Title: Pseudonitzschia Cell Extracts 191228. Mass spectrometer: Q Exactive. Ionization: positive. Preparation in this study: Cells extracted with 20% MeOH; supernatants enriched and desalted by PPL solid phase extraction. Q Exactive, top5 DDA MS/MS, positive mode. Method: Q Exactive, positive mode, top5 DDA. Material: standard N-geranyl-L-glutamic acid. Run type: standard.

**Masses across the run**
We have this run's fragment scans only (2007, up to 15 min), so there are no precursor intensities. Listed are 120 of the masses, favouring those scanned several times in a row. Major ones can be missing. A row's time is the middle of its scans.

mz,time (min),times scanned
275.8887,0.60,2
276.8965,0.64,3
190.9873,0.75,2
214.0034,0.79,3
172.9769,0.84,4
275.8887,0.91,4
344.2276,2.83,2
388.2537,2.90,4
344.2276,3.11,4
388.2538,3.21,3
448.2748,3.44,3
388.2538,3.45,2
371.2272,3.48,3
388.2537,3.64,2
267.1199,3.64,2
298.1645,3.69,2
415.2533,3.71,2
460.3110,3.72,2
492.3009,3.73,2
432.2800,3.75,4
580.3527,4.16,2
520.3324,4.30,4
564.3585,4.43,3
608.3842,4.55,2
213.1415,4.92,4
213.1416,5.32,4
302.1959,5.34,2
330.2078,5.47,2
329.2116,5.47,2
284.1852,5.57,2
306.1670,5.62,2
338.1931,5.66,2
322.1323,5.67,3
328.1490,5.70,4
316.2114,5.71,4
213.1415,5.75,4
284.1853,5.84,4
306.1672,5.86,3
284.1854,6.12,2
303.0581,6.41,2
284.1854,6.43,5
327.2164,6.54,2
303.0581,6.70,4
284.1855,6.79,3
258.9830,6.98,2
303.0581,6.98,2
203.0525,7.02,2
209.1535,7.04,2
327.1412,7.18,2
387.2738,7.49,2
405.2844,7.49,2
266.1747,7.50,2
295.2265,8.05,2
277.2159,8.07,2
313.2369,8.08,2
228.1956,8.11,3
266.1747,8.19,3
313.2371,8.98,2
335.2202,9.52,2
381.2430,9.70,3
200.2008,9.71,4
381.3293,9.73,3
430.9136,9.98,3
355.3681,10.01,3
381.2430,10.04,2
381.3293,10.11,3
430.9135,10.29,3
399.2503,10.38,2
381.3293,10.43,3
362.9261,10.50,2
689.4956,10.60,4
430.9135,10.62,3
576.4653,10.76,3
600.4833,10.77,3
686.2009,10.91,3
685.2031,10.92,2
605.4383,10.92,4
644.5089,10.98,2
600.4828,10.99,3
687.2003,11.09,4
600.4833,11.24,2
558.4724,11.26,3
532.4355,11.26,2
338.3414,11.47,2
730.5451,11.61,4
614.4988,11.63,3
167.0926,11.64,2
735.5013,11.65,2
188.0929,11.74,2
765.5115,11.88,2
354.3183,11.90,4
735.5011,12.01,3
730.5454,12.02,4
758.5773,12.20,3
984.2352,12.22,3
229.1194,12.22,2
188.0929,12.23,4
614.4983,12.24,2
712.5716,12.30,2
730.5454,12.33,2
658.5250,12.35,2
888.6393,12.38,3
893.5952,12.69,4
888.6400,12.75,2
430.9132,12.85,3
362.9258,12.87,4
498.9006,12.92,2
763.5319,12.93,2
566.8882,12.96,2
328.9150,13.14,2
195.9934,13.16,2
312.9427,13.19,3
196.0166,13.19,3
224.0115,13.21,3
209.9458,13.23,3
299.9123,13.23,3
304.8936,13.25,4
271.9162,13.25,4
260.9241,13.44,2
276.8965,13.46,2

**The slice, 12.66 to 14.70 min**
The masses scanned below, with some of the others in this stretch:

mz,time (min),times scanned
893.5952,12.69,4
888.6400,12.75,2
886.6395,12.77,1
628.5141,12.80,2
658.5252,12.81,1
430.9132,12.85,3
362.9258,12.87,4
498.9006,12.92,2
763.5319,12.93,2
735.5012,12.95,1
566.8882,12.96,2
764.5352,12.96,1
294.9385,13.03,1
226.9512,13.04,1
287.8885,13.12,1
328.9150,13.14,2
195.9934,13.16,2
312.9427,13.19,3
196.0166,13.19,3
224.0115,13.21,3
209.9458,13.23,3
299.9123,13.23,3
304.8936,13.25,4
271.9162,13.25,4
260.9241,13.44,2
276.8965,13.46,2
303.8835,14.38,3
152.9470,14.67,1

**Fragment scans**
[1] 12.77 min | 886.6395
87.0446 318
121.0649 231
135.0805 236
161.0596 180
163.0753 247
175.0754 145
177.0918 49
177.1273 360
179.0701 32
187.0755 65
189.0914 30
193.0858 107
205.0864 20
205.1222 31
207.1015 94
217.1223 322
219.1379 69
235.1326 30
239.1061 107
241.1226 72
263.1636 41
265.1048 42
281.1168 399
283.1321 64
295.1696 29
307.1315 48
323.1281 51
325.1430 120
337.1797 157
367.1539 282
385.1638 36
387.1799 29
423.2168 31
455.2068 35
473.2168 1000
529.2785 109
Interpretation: No annotation.

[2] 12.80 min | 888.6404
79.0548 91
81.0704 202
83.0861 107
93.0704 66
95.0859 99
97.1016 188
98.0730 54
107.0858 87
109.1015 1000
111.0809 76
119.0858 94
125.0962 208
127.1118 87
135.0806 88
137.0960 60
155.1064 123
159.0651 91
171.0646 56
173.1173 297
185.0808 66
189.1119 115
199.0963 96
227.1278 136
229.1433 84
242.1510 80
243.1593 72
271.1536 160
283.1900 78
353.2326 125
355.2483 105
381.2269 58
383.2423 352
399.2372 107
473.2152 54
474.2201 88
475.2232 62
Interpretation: Tentative composition C48H90NO13+.
Peak formulas, by exact mass:
  381.2269 C21H33O6+
  355.2483 C20H35O5+
  353.2326 C20H33O5+
  283.1900 C16H27O4+
  271.1536 C14H23O5+
  243.1593 C13H23O4+
  229.1433 C12H21O4+
  227.1278 C12H19O4+
  199.0963 C10H15O4+
  189.1119 C9H17O4+
  185.0808 C9H13O4+
  173.1173 C9H17O3+
  171.0646 C8H11O4+
  159.0651 C7H11O4+
  155.1064 C9H15O2+
  137.0960 C9H13O+
  135.0806 C9H11O+
  127.1118 C8H15O+
  125.0962 C8H13O+
  119.0858 C9H11+
  111.0809 C7H11O+
  109.1015 C8H13+
  107.0858 C8H11+
  97.1016 C7H13+
  95.0859 C7H11+
  93.0704 C7H9+
  83.0861 C6H11+
  81.0704 C6H9+
  79.0548 C6H7+

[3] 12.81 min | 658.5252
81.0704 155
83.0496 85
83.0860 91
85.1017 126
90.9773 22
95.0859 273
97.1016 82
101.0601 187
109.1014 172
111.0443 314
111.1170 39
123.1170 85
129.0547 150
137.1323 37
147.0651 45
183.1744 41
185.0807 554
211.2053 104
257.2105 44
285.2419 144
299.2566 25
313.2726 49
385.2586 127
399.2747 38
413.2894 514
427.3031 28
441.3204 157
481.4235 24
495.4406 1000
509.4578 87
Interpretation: C37H72NO8+; most likely C37H68O8 as [M+NH4]+. No structure assigned. Class: Glycerolipids.
Peak formulas, by exact mass:
  509.4578 C32H61O4+
  495.4406 C31H59O4+
  413.2894 C23H41O6+
  385.2586 C21H37O6+
  211.2053 C14H27O+
  185.0807 C9H13O4+
  183.1744 C12H23O+
  147.0651 C6H11O4+
  129.0547 C6H9O3+
  123.1170 C9H15+
  111.0443 C6H7O2+
  109.1014 C8H13+
  101.0601 C5H9O2+
  97.1016 C7H13+
  95.0859 C7H11+
  85.1017 C6H13+
  83.0860 C6H11+
  83.0496 C5H7O+
  81.0704 C6H9+

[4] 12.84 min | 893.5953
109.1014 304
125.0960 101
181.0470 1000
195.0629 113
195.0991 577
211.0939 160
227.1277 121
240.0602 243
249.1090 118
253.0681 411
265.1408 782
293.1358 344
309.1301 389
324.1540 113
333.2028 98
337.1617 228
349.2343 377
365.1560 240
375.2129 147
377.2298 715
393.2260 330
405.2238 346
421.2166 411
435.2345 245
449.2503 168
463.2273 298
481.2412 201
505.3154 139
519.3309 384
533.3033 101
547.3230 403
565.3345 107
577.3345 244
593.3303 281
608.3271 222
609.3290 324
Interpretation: Unknown.

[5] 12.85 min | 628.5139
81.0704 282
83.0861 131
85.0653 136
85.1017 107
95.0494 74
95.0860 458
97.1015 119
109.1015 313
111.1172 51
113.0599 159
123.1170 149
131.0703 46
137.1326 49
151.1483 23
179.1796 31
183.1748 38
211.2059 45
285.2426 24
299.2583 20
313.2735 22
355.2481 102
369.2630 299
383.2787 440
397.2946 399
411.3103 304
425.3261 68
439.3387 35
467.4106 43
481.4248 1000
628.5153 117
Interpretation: Tentative composition C36H70NO7+.
Peak formulas, by exact mass:
  628.5153 C36H70NO7+ precursor
  481.4248 C30H57O4+
  467.4106 C29H55O4+
  425.3261 C25H45O5+
  411.3103 C24H43O5+
  397.2946 C23H41O5+
  355.2481 C20H35O5+
  211.2059 C14H27O+
  137.1326 C10H17+
  131.0703 C6H11O3+
  123.1170 C9H15+
  113.0599 C6H9O2+
  111.1172 C8H15+
  109.1015 C8H13+
  97.1015 C7H13+
  95.0860 C7H11+
  95.0494 C6H7O+
  85.1017 C6H13+
  85.0653 C5H9O+
  83.0861 C6H11+
  81.0704 C6H9+

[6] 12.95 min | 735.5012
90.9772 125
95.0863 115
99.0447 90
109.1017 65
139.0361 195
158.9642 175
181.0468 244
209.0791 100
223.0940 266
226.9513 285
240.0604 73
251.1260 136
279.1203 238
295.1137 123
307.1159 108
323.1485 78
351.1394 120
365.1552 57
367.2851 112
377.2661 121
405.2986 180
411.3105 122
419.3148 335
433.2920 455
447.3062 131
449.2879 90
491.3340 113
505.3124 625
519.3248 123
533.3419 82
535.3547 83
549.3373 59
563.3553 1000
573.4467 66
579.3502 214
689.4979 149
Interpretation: Tentative composition C40H72NaO10+.
Peak formulas, by exact mass:
  689.4979 C39H70NaO8+
  579.3502 C30H52NaO9+
  563.3553 C30H52NaO8+
  491.3340 C27H48NaO6+
  449.2879 C24H42NaO6+
  433.2920 C24H42NaO5+
  419.3148 C24H44NaO4+
  411.3105 C24H43O5+
  405.2986 C23H42NaO4+
  377.2661 C21H38NaO4+
  367.2851 C22H39O4+
  307.1159 C14H20NaO6+
  279.1203 C13H20NaO5+
  251.1260 C12H20NaO4+
  223.0940 C10H16NaO4+
  209.0791 C9H14NaO4+
  181.0468 C7H10NaO4+
  139.0361 C5H8NaO3+
  109.1017 C8H13+
  99.0447 C5H7O2+
  95.0863 C7H11+

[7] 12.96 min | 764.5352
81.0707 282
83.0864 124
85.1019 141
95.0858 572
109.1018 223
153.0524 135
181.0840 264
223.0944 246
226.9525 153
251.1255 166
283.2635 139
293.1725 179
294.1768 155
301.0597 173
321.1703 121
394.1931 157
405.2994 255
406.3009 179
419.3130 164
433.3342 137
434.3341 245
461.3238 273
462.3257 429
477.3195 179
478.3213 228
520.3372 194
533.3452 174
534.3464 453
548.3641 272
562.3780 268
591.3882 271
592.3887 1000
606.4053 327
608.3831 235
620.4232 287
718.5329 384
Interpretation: Mass differences fit CH2O2 to 718.5329.

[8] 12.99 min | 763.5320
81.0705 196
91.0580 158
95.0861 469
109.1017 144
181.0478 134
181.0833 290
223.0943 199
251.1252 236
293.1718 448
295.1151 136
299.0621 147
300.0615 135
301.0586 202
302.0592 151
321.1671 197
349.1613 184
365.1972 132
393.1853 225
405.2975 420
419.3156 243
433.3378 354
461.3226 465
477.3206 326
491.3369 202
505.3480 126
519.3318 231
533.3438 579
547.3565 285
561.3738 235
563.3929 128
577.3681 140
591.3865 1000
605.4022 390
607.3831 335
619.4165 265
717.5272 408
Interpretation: Mass differences fit CH2O2 to 717.5272.

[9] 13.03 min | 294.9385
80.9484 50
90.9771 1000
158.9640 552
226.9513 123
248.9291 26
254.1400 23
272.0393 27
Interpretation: Reads as salt cluster ion.

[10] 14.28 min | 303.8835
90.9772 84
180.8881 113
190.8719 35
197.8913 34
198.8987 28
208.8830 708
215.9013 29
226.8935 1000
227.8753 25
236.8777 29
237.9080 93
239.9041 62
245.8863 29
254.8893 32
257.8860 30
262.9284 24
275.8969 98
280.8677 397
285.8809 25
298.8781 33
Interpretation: Reads as inorganic or metal-containing ion.

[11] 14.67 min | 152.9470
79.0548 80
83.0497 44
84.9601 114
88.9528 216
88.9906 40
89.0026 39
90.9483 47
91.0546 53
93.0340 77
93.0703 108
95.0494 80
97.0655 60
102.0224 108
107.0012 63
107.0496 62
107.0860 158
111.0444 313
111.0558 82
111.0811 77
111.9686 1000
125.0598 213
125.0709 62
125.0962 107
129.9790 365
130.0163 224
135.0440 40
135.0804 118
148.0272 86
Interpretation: Not annotated.

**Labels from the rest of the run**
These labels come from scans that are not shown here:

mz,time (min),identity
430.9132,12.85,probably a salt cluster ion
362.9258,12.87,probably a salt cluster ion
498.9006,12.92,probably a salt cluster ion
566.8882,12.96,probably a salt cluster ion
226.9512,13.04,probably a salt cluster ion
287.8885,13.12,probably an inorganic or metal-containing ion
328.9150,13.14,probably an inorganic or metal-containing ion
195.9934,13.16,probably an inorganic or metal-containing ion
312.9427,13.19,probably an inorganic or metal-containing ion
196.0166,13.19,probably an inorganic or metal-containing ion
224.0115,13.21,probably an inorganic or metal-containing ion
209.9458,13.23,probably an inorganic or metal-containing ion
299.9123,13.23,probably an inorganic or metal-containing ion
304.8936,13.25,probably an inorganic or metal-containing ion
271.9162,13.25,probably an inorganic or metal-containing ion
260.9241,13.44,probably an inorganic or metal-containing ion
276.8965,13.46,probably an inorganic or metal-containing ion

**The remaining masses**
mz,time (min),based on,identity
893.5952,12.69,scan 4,no label
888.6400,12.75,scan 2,tentatively C48H90NO13+
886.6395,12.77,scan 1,no label
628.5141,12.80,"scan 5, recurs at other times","tentatively C36H70NO7+ (perhaps background, or a peak's tail)"
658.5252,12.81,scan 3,probably C37H68O8 [M+NH4]+
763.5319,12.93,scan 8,no label
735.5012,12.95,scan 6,tentatively C40H72NaO10+
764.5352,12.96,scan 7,no label
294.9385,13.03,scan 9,probably a salt cluster ion
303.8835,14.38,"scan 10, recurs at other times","probably an inorganic or metal-containing ion (perhaps background, or a peak's tail)"
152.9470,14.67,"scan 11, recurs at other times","no label (perhaps background, or a peak's tail)"